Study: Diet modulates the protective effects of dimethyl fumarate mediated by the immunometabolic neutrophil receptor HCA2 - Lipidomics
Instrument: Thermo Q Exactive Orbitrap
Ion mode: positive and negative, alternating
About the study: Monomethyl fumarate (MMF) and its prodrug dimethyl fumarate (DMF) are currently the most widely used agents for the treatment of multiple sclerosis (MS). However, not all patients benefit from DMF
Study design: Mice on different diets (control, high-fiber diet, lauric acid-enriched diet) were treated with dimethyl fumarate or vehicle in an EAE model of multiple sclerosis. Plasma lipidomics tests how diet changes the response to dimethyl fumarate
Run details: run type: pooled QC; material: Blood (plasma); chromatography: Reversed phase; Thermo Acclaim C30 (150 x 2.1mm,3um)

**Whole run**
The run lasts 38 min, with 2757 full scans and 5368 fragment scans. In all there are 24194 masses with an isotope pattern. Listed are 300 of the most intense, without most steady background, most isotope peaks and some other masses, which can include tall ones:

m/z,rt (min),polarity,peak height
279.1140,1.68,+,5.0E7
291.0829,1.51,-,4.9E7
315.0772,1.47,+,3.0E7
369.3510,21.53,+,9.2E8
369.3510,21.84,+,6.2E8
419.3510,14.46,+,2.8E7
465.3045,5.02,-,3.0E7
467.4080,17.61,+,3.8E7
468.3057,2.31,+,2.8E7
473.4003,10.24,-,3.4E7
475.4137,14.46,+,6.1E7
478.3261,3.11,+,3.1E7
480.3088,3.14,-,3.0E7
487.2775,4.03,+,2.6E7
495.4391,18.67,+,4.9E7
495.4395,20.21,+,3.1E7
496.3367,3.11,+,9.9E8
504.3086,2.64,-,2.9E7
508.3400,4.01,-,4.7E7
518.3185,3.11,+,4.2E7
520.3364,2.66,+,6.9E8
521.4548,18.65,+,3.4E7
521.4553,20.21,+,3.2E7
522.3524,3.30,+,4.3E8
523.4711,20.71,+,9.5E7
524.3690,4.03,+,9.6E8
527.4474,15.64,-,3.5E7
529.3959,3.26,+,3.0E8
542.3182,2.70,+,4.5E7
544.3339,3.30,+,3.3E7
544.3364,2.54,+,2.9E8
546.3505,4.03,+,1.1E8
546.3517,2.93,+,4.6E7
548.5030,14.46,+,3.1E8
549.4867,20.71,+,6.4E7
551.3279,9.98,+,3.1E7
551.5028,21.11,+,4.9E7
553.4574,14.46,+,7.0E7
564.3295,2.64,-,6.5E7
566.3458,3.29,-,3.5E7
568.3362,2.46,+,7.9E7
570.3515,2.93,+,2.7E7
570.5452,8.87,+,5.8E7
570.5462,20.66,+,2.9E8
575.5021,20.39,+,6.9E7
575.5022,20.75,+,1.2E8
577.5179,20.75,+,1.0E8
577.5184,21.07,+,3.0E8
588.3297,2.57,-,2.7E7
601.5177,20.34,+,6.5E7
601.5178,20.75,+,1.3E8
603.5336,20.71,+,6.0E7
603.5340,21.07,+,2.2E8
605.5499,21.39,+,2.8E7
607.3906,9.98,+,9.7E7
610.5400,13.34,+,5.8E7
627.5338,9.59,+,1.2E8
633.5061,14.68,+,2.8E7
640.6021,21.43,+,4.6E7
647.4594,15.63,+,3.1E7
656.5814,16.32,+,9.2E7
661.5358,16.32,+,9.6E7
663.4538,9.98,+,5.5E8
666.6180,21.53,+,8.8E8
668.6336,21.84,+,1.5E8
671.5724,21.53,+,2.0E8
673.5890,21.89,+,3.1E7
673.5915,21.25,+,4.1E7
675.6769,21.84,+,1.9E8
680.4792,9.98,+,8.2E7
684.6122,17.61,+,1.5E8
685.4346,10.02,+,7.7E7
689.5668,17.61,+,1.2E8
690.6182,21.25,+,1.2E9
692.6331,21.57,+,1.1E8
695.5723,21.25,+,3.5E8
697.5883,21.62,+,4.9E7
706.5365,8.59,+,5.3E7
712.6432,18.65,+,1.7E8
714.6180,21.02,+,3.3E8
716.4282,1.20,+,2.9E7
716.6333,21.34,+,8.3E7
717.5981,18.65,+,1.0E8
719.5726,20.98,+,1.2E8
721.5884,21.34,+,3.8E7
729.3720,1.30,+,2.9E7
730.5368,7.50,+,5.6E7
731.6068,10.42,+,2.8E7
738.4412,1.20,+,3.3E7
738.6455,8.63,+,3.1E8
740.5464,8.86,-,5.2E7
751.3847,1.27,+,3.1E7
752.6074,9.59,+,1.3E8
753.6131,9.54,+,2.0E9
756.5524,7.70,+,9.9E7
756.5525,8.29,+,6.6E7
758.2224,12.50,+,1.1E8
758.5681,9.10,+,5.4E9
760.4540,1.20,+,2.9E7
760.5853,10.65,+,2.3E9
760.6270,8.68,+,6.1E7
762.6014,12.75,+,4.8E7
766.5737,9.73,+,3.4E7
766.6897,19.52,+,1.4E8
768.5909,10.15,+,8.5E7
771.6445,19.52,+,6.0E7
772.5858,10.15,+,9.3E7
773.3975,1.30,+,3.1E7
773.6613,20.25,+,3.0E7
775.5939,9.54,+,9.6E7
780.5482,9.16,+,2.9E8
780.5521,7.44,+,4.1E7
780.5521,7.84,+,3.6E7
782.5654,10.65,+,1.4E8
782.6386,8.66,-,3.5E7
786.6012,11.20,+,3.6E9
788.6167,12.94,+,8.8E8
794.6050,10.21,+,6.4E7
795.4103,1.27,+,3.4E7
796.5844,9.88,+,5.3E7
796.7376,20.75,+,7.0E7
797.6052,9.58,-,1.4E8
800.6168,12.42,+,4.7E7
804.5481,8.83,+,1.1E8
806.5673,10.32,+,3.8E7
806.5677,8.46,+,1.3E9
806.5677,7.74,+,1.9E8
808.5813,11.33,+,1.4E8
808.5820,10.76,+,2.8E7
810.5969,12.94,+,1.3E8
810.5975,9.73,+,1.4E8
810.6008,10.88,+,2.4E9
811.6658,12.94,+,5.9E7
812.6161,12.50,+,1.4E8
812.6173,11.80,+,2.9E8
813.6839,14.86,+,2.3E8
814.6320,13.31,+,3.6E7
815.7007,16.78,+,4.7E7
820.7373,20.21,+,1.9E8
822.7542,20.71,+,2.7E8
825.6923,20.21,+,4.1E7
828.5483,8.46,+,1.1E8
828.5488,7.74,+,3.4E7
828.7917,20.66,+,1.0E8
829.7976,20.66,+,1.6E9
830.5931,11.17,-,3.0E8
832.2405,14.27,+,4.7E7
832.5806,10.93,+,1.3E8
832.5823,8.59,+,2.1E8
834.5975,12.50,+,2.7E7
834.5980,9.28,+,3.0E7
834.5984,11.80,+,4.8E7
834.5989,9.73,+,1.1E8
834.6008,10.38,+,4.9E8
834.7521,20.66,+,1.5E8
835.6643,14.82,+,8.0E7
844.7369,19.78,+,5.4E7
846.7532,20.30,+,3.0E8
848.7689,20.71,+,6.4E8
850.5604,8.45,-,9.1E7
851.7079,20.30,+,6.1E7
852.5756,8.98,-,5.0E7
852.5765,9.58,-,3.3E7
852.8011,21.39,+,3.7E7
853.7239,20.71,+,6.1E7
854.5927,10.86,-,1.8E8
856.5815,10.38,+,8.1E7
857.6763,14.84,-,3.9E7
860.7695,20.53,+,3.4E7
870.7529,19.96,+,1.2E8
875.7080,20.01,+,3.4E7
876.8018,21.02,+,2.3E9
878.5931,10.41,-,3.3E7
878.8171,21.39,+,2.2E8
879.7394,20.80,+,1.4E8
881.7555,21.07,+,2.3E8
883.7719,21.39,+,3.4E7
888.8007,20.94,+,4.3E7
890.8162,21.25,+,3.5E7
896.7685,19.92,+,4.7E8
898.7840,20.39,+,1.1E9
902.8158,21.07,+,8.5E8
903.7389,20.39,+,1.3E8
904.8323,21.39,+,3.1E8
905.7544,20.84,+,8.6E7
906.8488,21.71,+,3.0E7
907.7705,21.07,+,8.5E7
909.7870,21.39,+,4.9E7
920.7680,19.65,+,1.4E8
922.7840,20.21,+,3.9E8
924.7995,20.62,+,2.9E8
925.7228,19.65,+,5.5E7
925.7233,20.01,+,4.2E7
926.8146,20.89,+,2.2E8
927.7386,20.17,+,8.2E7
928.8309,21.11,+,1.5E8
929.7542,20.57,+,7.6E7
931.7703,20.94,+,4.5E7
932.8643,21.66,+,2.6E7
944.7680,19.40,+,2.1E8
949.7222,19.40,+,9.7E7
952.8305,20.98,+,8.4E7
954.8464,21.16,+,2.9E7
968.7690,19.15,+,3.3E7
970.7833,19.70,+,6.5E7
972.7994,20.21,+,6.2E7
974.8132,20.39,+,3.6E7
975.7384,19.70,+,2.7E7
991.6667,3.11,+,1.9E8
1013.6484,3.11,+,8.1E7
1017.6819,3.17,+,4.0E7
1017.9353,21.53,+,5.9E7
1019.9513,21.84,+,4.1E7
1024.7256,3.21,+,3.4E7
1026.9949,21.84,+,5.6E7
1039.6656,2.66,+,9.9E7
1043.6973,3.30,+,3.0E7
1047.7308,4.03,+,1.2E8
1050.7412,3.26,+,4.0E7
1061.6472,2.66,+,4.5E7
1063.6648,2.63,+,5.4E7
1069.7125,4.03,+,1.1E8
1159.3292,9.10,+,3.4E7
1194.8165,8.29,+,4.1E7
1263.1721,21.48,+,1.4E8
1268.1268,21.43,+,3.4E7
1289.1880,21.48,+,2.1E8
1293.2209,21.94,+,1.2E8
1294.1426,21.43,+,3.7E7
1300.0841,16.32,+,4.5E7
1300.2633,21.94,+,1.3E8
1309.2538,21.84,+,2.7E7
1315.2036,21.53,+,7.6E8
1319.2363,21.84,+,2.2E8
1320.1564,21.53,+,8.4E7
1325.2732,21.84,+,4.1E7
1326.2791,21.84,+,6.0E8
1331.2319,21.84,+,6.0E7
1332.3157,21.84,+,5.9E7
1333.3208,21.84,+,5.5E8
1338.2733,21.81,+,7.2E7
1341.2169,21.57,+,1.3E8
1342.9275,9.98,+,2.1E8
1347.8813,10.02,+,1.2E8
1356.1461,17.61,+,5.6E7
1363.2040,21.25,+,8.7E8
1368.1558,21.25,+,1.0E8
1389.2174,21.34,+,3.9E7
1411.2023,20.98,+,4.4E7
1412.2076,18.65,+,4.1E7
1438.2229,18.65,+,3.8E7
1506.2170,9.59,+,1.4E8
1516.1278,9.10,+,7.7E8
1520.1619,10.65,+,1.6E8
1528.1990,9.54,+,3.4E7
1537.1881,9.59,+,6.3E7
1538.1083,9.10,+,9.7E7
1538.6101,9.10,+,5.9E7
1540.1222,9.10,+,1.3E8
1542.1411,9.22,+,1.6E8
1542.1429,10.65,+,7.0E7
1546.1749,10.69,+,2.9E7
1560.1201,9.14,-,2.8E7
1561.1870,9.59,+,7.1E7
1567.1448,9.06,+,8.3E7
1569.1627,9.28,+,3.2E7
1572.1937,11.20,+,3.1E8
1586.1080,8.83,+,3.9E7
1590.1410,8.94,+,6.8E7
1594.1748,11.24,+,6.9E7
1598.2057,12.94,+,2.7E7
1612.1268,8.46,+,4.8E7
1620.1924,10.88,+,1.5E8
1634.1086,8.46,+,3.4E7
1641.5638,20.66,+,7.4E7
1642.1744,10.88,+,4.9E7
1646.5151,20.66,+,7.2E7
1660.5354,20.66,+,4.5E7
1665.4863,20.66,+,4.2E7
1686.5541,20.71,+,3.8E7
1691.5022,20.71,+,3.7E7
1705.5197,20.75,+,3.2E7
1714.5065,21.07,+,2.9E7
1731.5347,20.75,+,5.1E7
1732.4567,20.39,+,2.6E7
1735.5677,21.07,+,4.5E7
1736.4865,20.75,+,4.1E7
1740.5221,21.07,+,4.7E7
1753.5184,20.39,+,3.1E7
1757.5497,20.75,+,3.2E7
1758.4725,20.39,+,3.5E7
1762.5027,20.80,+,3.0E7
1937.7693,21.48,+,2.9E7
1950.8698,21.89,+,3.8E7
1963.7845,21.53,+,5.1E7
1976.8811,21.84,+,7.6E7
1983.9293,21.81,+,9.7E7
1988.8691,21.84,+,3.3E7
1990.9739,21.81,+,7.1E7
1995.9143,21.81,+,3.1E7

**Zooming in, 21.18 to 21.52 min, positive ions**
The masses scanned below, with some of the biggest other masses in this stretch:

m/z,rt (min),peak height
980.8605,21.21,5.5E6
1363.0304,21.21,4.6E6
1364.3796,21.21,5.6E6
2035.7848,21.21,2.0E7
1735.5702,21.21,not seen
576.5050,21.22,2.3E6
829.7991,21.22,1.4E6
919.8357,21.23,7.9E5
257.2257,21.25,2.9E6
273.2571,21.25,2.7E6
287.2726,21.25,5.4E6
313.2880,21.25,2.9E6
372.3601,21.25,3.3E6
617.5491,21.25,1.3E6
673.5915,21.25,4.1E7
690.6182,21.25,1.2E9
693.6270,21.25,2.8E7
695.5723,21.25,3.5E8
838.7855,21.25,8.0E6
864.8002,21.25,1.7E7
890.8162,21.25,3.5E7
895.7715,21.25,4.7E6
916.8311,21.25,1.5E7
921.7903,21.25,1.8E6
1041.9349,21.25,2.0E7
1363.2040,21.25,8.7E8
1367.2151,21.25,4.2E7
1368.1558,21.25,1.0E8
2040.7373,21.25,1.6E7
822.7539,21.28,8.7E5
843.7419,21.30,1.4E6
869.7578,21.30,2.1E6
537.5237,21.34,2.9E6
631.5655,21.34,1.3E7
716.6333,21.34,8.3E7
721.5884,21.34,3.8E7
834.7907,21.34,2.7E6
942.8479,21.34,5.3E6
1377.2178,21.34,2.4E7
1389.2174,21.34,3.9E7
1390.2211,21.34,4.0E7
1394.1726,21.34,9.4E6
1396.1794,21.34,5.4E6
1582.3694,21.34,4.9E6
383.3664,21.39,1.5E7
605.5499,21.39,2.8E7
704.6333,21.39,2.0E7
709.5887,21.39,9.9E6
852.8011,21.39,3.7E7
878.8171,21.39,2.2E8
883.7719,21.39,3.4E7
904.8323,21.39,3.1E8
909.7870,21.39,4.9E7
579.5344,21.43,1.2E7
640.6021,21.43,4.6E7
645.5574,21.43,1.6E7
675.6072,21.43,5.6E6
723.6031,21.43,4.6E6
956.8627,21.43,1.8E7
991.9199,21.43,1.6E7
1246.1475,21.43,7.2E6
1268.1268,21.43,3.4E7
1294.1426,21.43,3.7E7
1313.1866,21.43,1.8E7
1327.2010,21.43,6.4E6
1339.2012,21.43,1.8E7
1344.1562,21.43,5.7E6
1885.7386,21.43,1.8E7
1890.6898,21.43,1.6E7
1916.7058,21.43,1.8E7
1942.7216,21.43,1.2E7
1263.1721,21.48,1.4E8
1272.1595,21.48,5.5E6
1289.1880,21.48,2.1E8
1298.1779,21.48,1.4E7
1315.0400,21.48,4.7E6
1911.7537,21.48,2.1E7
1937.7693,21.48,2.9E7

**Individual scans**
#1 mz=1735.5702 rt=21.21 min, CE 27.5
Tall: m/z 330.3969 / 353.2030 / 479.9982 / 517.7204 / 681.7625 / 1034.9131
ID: The ion is C110H208NO12+. Another ion of the same compound would help confirm this. Much of the strong signal is not assigned to this ion.

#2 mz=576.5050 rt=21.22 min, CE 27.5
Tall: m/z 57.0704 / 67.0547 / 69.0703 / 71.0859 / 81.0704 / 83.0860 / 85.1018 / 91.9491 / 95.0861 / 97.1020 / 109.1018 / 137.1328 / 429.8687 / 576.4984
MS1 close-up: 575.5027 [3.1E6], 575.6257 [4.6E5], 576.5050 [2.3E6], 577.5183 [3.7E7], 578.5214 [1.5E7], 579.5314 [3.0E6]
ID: Best ion formula, uncertain: C37H67O4+. The selected precursor is its M+1 isotope peak.

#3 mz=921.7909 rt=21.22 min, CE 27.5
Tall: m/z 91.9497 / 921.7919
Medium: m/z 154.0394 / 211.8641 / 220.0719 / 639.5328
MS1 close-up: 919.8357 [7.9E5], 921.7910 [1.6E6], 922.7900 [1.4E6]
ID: Best ion formula, uncertain: C58H106NaO6+. Another ion of the same compound would help confirm this.

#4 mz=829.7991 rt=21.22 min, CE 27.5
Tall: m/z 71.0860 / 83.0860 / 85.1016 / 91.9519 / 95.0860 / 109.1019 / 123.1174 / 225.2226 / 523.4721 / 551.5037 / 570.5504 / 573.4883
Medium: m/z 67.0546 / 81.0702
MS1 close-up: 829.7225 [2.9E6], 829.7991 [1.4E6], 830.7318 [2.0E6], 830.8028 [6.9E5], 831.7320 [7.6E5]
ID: No formula scored well. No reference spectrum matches. The spectrum may be mixed.

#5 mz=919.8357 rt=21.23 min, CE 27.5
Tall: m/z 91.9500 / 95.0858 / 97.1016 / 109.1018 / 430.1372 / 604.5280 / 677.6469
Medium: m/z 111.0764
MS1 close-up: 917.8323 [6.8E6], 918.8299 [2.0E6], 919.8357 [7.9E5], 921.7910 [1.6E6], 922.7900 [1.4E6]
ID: Best ion formula, uncertain: C57H111N2O6+. Another ion of the same compound would help confirm this.
Fragment ions: m/z 677.6469 C44H85O4+; m/z 604.5280 C38H70NO4+; m/z 109.1018 C8H13+; m/z 97.1016 C7H13+; m/z 95.0858 C7H11+

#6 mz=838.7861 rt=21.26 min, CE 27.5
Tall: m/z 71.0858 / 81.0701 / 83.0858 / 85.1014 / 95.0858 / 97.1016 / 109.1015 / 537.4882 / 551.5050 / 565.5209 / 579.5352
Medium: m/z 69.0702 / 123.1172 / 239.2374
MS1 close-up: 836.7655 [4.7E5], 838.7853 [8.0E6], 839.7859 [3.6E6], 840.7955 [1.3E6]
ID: Level 3: TG 49:0 | C52H100O6 | [M+NH4]+. Only the total of carbons and double bonds is known.
Fragment ions: m/z 579.5352 C37H71O4+; m/z 565.5209 C36H69O4+; m/z 551.5050 C35H67O4+; m/z 537.4882 C34H65O4+; m/z 239.2374 C16H31O+; m/z 123.1172 C9H15+; m/z 109.1015 C8H13+; m/z 97.1016 C7H13+; m/z 95.0858 C7H11+; m/z 85.1014 C6H13+; m/z 83.0858 C6H11+; m/z 81.0701 C6H9+; m/z 71.0858 C5H11+; m/z 69.0702 C5H9+

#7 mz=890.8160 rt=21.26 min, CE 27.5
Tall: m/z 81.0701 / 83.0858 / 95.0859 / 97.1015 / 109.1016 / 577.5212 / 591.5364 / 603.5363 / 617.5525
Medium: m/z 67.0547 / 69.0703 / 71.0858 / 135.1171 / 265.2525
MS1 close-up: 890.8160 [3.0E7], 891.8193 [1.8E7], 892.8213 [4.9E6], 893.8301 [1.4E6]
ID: Lipid: TG 53:2 (C56H104O6, [M+NH4]+).
Fragment ions: m/z 617.5525 C40H73O4+; m/z 603.5363 C39H71O4+; m/z 591.5364 C38H71O4+; m/z 577.5212 C37H69O4+; m/z 265.2525 C18H33O+; m/z 135.1171 C10H15+; m/z 109.1016 C8H13+; m/z 97.1015 C7H13+; m/z 95.0859 C7H11+; m/z 83.0858 C6H11+; m/z 81.0701 C6H9+; m/z 71.0858 C5H11+; m/z 69.0703 C5H9+; m/z 67.0547 C5H7+

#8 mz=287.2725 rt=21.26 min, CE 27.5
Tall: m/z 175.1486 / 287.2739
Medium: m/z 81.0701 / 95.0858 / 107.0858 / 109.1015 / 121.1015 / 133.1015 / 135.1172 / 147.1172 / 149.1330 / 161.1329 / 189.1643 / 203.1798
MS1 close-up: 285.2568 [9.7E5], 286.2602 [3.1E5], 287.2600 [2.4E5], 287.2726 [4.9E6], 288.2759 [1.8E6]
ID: The ion is C21H35+.
Fragment ions: m/z 287.2739 C21H35+ (precursor); m/z 203.1798 C15H23+; m/z 189.1643 C14H21+; m/z 175.1486 C13H19+; m/z 161.1329 C12H17+; m/z 149.1330 C11H17+; m/z 147.1172 C11H15+; m/z 135.1172 C10H15+; m/z 133.1015 C10H13+; m/z 121.1015 C9H13+; m/z 109.1015 C8H13+; m/z 107.0858 C8H11+; m/z 95.0858 C7H11+; m/z 81.0701 C6H9+

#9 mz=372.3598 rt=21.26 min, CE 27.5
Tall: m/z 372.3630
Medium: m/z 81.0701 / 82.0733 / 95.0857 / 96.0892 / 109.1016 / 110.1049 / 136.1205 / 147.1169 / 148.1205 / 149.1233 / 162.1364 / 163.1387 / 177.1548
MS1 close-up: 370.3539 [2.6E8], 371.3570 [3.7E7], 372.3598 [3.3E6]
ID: No formula scored well. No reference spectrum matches.

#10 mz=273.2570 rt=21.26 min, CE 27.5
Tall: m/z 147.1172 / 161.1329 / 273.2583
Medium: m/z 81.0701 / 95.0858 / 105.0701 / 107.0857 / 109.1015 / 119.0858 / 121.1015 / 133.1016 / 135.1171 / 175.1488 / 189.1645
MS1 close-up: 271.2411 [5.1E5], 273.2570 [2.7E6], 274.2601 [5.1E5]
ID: The ion is C20H33+.
Fragment ions: m/z 273.2583 C20H33+ (precursor); m/z 189.1645 C14H21+; m/z 175.1488 C13H19+; m/z 161.1329 C12H17+; m/z 147.1172 C11H15+; m/z 135.1171 C10H15+; m/z 133.1016 C10H13+; m/z 121.1015 C9H13+; m/z 119.0858 C9H11+; m/z 109.1015 C8H13+; m/z 107.0857 C8H11+; m/z 105.0701 C8H9+; m/z 95.0858 C7H11+; m/z 81.0701 C6H9+

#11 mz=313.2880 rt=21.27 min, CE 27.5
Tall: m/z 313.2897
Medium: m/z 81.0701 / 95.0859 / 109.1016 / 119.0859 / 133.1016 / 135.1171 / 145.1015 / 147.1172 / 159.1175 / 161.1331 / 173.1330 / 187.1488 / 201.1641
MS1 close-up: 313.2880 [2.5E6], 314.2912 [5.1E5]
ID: The ion is C23H37+.
Fragment ions: m/z 313.2897 C23H37+ (precursor); m/z 201.1641 C15H21+; m/z 187.1488 C14H19+; m/z 173.1330 C13H17+; m/z 161.1331 C12H17+; m/z 159.1175 C12H15+; m/z 147.1172 C11H15+; m/z 145.1015 C11H13+; m/z 135.1171 C10H15+; m/z 133.1016 C10H13+; m/z 119.0859 C9H11+; m/z 109.1016 C8H13+; m/z 95.0859 C7H11+; m/z 81.0701 C6H9+

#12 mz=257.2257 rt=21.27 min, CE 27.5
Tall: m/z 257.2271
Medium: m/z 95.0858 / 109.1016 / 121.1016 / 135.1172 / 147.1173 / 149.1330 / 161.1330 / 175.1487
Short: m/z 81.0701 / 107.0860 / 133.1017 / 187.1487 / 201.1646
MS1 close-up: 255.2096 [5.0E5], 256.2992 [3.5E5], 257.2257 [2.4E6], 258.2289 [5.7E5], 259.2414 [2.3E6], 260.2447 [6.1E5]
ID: The ion is C19H29+. Class: Steroids and steroid derivatives.
Fragment ions: m/z 257.2271 C19H29+ (precursor); m/z 201.1646 C15H21+; m/z 187.1487 C14H19+; m/z 175.1487 C13H19+; m/z 161.1330 C12H17+; m/z 149.1330 C11H17+; m/z 147.1173 C11H15+; m/z 135.1172 C10H15+; m/z 133.1017 C10H13+; m/z 121.1016 C9H13+; m/z 109.1016 C8H13+; m/z 107.0860 C8H11+; m/z 95.0858 C7H11+; m/z 81.0701 C6H9+
Chance of each structure: Androstane-3,17-diol, CC12CCC3C(CCC4CC(O)CCC43C)C1CCC2O as [M+H-2H2O]+ (8%); CC12CCCC1C1CC=C3CC(O)CCC3(C)C1CC2 as [M+H-H2O]+ (8%); CC12CCCC=C1CCC1C2CCC2(C)C(O)CCC12 as [M+H-H2O]+ (8%); other (76%)

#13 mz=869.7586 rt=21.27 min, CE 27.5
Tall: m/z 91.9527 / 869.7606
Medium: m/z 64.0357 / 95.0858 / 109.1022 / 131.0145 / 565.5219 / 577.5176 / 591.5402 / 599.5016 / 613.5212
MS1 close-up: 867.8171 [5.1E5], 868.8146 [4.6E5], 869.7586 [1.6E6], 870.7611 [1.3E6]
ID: The ion is C54H102NaO6+. Another ion of the same compound would help confirm this.

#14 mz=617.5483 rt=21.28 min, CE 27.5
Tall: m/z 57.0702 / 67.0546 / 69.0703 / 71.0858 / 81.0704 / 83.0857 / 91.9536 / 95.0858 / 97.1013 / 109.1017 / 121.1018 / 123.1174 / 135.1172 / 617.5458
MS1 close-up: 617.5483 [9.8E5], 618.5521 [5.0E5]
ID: Best ion formula, uncertain: C40H73O4+.
Fragment ions: m/z 617.5458 C40H73O4+ (precursor); m/z 135.1172 C10H15+; m/z 123.1174 C9H15+; m/z 121.1018 C9H13+; m/z 109.1017 C8H13+; m/z 97.1013 C7H13+; m/z 95.0858 C7H11+; m/z 83.0857 C6H11+; m/z 81.0704 C6H9+; m/z 71.0858 C5H11+; m/z 69.0703 C5H9+; m/z 67.0546 C5H7+; m/z 57.0702 C4H9+

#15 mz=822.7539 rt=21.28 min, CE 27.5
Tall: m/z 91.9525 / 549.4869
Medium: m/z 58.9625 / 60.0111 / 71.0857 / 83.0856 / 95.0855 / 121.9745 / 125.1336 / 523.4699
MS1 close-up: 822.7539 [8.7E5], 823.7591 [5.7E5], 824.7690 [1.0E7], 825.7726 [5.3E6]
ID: Best ion formula, uncertain: C51H100NO6+. Much of the strong signal is not assigned to this ion.

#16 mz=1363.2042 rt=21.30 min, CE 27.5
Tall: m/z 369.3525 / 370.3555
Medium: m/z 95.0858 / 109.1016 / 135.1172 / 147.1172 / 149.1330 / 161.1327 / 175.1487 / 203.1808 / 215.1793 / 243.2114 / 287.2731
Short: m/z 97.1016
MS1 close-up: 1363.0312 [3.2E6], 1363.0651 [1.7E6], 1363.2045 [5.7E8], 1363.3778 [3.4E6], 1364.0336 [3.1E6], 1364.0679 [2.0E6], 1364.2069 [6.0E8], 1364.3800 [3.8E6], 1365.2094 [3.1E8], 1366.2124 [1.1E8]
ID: Likely the lipid CE 20:4 (C47H76O2, [2M+NH4]+). Another ion of the same compound would help confirm this.
Fragment ions: m/z 369.3525 C27H45+; m/z 287.2731 C21H35+; m/z 243.2114 C18H27+; m/z 215.1793 C16H23+; m/z 203.1808 C15H23+; m/z 175.1487 C13H19+; m/z 161.1327 C12H17+; m/z 149.1330 C11H17+; m/z 147.1172 C11H15+; m/z 135.1172 C10H15+; m/z 109.1016 C8H13+; m/z 97.1016 C7H13+; m/z 95.0858 C7H11+

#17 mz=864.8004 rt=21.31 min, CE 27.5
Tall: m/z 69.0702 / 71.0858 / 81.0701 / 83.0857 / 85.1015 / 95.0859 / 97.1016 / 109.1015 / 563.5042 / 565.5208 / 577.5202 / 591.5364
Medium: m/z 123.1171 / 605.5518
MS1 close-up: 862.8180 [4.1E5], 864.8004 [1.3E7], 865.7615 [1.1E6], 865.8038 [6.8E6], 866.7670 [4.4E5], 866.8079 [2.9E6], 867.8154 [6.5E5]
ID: Lipid: TG 51:1 (C54H102O6, [M+NH4]+).
Fragment ions: m/z 605.5518 C39H73O4+; m/z 591.5364 C38H71O4+; m/z 577.5202 C37H69O4+; m/z 565.5208 C36H69O4+; m/z 563.5042 C36H67O4+; m/z 123.1171 C9H15+; m/z 109.1015 C8H13+; m/z 97.1016 C7H13+; m/z 95.0859 C7H11+; m/z 85.1015 C6H13+; m/z 83.0857 C6H11+; m/z 81.0701 C6H9+; m/z 71.0858 C5H11+; m/z 69.0702 C5H9+

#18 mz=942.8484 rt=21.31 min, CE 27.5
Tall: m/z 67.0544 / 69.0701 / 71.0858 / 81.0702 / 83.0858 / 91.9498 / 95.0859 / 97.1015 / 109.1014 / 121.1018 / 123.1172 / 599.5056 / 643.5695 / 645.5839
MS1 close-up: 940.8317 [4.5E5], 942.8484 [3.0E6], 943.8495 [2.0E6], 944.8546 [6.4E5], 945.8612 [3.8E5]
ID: triacylglycerol; TG 57:4; C60H108O6; [M+NH4]+.
Fragment ions: m/z 645.5839 C42H77O4+; m/z 643.5695 C42H75O4+; m/z 599.5056 C39H67O4+; m/z 123.1172 C9H15+; m/z 121.1018 C9H13+; m/z 109.1014 C8H13+; m/z 97.1015 C7H13+; m/z 95.0859 C7H11+; m/z 83.0858 C6H11+; m/z 81.0702 C6H9+; m/z 71.0858 C5H11+; m/z 69.0701 C5H9+; m/z 67.0544 C5H7+

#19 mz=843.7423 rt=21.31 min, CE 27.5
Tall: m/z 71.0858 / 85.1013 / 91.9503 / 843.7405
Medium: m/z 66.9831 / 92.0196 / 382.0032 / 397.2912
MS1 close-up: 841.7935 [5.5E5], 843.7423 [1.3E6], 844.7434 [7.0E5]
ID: Comes out with scan 6, and the two masses fit one molecule, C52H100O6, as [M+NH4]+ there and [M+Na]+ here. The ion is then C52H100NaO6+.

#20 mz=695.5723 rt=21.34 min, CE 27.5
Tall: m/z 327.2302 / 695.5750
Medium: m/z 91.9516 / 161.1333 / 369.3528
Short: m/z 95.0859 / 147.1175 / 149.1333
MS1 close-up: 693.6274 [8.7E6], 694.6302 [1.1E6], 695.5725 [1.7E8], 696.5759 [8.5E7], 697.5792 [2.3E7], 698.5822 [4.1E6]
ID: Likely the lipid CE 20:4 (C47H76O2, [M+Na]+).
Fragment ions: m/z 695.5750 C47H76NaO2+ (precursor); m/z 327.2302 C20H32NaO2+; m/z 161.1333 C12H17+; m/z 149.1333 C11H17+; m/z 147.1175 C11H15+

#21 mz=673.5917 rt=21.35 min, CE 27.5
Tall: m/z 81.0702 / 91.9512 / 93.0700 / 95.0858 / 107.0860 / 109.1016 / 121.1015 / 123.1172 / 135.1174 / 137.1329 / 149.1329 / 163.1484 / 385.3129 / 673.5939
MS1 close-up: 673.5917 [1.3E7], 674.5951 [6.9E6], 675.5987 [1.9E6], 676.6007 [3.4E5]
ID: Appears at about the same time as scan 20, and the two masses fit one molecule, C47H76O2, as [M+Na]+ there and [M+H]+ here. Likely the lipid CE 20:4 (C47H76O2, [M+H]+).
Fragment ions: m/z 673.5939 C47H77O2+ (precursor); m/z 385.3129 C26H41O2+; m/z 163.1484 C12H19+; m/z 149.1329 C11H17+; m/z 137.1329 C10H17+; m/z 135.1174 C10H15+; m/z 123.1172 C9H15+; m/z 121.1015 C9H13+; m/z 109.1016 C8H13+; m/z 107.0860 C8H11+; m/z 95.0858 C7H11+; m/z 93.0700 C7H9+; m/z 81.0702 C6H9+

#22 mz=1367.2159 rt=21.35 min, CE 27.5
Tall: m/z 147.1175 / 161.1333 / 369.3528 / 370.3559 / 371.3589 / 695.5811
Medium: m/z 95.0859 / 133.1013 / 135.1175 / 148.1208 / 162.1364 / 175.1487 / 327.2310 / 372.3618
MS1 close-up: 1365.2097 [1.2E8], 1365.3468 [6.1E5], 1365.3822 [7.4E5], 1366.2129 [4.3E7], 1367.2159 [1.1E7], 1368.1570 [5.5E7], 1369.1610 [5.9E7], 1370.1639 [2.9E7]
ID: No formula scored well. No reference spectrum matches.

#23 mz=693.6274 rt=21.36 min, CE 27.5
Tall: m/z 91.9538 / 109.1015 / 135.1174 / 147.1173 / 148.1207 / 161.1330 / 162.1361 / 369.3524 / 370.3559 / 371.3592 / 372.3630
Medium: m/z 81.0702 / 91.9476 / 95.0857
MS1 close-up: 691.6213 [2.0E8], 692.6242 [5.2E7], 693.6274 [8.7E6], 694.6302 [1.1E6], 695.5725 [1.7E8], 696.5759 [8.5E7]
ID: Best ion formula, uncertain: C46H81N2O2+. Another ion of the same compound would help confirm this.
Fragment ions: m/z 372.3630 C26H46N+; m/z 369.3524 C27H45+; m/z 161.1330 C12H17+; m/z 147.1173 C11H15+; m/z 135.1174 C10H15+; m/z 109.1015 C8H13+; m/z 95.0857 C7H11+; m/z 81.0702 C6H9+

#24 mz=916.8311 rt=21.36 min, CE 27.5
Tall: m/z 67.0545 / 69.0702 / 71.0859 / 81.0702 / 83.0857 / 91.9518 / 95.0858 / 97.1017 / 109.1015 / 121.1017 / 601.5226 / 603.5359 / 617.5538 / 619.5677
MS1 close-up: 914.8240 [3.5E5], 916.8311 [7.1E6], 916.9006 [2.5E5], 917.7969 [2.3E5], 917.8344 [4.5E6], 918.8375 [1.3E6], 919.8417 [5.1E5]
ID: Lipid: TG 55:3 (C58H106O6, [M+NH4]+).
Fragment ions: m/z 619.5677 C40H75O4+; m/z 617.5538 C40H73O4+; m/z 603.5359 C39H71O4+; m/z 601.5226 C39H69O4+; m/z 121.1017 C9H13+; m/z 109.1015 C8H13+; m/z 97.1017 C7H13+; m/z 95.0858 C7H11+; m/z 83.0857 C6H11+; m/z 81.0702 C6H9+; m/z 71.0859 C5H11+; m/z 69.0702 C5H9+; m/z 67.0545 C5H7+

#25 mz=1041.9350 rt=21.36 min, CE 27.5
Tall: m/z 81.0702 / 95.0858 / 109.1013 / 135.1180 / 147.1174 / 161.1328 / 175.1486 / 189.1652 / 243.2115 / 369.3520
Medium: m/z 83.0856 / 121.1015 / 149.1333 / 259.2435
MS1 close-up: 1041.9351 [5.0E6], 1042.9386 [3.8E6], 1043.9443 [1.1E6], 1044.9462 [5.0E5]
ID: No formula scored well. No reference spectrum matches.

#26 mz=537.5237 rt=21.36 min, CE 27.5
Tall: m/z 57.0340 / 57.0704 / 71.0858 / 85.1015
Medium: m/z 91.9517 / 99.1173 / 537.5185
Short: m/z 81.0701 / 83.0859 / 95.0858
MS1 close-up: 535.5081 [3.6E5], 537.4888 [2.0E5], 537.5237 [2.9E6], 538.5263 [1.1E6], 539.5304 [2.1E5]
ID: Best ion formula, uncertain: C35H69O3+.
Fragment ions: m/z 99.1173 C7H15+; m/z 85.1015 C6H13+; m/z 83.0859 C6H11+; m/z 81.0701 C6H9+; m/z 71.0858 C5H11+; m/z 57.0704 C4H9+; m/z 57.0340 C3H5O+

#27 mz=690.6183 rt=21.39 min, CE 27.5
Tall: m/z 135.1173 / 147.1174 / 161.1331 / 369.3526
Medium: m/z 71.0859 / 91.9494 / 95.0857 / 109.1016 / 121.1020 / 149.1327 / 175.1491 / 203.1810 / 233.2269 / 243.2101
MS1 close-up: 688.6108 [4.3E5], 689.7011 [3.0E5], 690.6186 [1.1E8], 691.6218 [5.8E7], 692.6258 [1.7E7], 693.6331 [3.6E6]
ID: Appears at about the same time as scan 16, and together they fit one molecule, C47H76O2, as [2M+NH4]+ there and [M+NH4]+ here. Level 3: CE 20:4 | C47H76O2 | [M+NH4]+.
Fragment ions: m/z 369.3526 C27H45+; m/z 243.2101 C18H27+; m/z 233.2269 C17H29+; m/z 203.1810 C15H23+; m/z 175.1491 C13H19+; m/z 161.1331 C12H17+; m/z 149.1327 C11H17+; m/z 147.1174 C11H15+; m/z 135.1173 C10H15+; m/z 121.1020 C9H13+; m/z 109.1016 C8H13+; m/z 95.0857 C7H11+; m/z 71.0859 C5H11+

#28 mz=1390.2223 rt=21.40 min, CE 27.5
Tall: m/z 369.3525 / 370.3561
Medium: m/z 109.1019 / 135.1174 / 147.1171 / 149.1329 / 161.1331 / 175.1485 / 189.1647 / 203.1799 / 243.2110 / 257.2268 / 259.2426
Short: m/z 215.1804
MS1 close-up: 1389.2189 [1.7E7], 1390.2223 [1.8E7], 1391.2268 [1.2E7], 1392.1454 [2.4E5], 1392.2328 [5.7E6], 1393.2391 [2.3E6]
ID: No formula scored well. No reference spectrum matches.

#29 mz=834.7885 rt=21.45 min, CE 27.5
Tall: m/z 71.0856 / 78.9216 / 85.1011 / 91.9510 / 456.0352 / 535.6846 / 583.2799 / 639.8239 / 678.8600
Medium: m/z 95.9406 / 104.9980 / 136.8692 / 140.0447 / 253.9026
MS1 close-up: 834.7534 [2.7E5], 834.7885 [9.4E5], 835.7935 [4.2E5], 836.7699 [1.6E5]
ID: No formula scored well. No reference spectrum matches.

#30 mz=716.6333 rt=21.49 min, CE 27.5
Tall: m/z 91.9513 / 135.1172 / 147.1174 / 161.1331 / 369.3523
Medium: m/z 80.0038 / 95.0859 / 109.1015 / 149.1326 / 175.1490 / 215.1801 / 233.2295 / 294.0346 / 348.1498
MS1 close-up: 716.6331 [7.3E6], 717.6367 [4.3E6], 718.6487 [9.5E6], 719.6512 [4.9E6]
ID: cholesteryl ester; CE 22:5; C49H78O2; [M+NH4]+.
Fragment ions: m/z 369.3523 C27H45+; m/z 215.1801 C16H23+; m/z 175.1490 C13H19+; m/z 161.1331 C12H17+; m/z 149.1326 C11H17+; m/z 147.1174 C11H15+; m/z 135.1172 C10H15+; m/z 109.1015 C8H13+; m/z 95.0859 C7H11+

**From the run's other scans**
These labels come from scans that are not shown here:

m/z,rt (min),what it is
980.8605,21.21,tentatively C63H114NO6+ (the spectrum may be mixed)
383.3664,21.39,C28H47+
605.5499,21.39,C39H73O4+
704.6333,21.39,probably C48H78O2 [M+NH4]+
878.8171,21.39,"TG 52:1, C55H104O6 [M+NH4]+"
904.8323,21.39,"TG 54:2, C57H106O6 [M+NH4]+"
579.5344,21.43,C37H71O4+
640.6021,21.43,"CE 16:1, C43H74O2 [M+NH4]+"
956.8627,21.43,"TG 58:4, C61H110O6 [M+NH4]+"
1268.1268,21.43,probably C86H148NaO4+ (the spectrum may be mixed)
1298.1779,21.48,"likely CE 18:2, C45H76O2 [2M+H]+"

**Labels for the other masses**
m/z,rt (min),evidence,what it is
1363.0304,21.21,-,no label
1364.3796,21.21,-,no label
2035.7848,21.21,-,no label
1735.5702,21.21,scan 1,"probably C110H208NO12+ (the spectrum may be mixed) (not in the survey scan, so doubtful)"
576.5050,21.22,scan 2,perhaps an isotope peak of C37H67O4+
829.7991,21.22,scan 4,no label
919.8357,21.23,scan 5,tentatively C57H111N2O6+
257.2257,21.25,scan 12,C19H29+
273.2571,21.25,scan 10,C20H33+
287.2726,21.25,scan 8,C21H35+
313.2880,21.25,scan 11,C23H37+
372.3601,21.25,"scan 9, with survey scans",probably an isotope peak of 369.3510
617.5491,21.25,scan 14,tentatively C40H73O4+
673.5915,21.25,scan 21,"likely CE 20:4, C47H76O2 [M+H]+"
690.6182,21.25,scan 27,"CE 20:4, C47H76O2 [M+NH4]+"
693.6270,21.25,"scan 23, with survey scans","probably an isotope peak of 690.6182, and not the ion that its scan alone suggests"
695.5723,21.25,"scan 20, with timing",probably [M+Na]+ of the molecule that gives 690.6182 (CE 20:4)
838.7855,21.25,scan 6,"TG 49:0, C52H100O6 [M+NH4]+"
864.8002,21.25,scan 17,"TG 51:1, C54H102O6 [M+NH4]+"
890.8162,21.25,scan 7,"TG 53:2, C56H104O6 [M+NH4]+"
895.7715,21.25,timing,probably [M+Na]+ of the molecule that gives 890.8162 (TG 53:2)
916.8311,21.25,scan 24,"TG 55:3, C58H106O6 [M+NH4]+"
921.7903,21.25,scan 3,tentatively C58H106NaO6+
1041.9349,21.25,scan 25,no label
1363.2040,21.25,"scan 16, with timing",probably [2M+NH4]+ of the molecule that gives 690.6182 (CE 20:4)
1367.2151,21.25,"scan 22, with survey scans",probably an isotope peak of 1363.2040
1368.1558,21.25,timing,probably [2M+Na]+ of the molecule that gives 690.6182 (CE 20:4)
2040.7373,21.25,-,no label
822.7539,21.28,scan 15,tentatively C51H100NO6+ (the spectrum may be mixed)
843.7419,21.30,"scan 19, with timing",probably [M+Na]+ of the molecule that gives 838.7855 (TG 49:0)
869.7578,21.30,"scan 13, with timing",probably [M+Na]+ of the molecule that gives 864.8002 (TG 51:1)
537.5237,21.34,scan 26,tentatively C35H69O3+
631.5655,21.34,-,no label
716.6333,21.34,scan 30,"CE 22:5, C49H78O2 [M+NH4]+"
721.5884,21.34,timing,probably [M+Na]+ of the molecule that gives 716.6333 (CE 22:5)
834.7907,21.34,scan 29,no label
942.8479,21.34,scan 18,"TG 57:4, C60H108O6 [M+NH4]+"
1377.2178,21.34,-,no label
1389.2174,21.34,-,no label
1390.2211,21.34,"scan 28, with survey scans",probably an isotope peak of 1389.2174
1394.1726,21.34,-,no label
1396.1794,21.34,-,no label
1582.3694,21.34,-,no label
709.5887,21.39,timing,probably [M+Na]+ of the molecule that gives 704.6333 (C48H78O2)
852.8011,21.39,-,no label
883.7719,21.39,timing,probably [M+Na]+ of the molecule that gives 878.8171 (TG 52:1)
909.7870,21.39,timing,probably [M+Na]+ of the molecule that gives 904.8323 (TG 54:2)
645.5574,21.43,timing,probably [M+Na]+ of the molecule that gives 640.6021 (CE 16:1)
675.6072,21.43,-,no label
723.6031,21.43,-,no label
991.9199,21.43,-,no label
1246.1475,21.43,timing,probably [2M+H]+ of the molecule that gives 640.6021 (CE 16:1)
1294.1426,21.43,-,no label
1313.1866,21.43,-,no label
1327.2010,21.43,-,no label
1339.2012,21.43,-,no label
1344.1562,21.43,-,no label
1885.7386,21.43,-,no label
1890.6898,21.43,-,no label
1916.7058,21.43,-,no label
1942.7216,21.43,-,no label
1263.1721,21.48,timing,probably [2M+NH4]+ of the molecule that gives 640.6021 (CE 16:1)
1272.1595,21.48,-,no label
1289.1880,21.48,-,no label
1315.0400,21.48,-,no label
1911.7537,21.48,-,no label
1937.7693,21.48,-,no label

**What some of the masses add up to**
- At 21.25 min, 4 masses probably come from one molecule, CE 20:4 (C47H76O2): 690.6182 [M+NH4]+, 695.5723 [M+Na]+, 1368.1558 [2M+Na]+ and 1363.2040 [2M+NH4]+.
- At 21.25 min, 2 masses probably come from one molecule, TG 53:2 (C56H104O6): 890.8162 [M+NH4]+ and 895.7715 [M+Na]+.
- At 21.25 min, 2 masses probably come from one molecule, TG 51:1 (C54H102O6): 864.8002 [M+NH4]+ and 869.7578 [M+Na]+.
- At 21.25 min, 2 masses probably come from one molecule, TG 49:0 (C52H100O6): 838.7855 [M+NH4]+ and 843.7419 [M+Na]+.
- At 21.34 min, 2 masses probably come from one molecule, CE 22:5 (C49H78O2): 716.6333 [M+NH4]+ and 721.5884 [M+Na]+.
- At 21.39 min, 2 masses probably come from one molecule, TG 54:2 (C57H106O6): 904.8323 [M+NH4]+ and 909.7870 [M+Na]+.
- At 21.39 min, 2 masses probably come from one molecule, TG 52:1 (C55H104O6): 878.8171 [M+NH4]+ and 883.7719 [M+Na]+.
- At 21.39 min, 2 masses probably come from one molecule, C48H78O2: 704.6333 [M+NH4]+ and 709.5887 [M+Na]+.
- At 21.43 min, 4 masses probably come from one molecule, CE 16:1 (C43H74O2): 640.6021 [M+NH4]+, 645.5574 [M+Na]+, 1246.1475 [2M+H]+ and 1263.1721 [2M+NH4]+.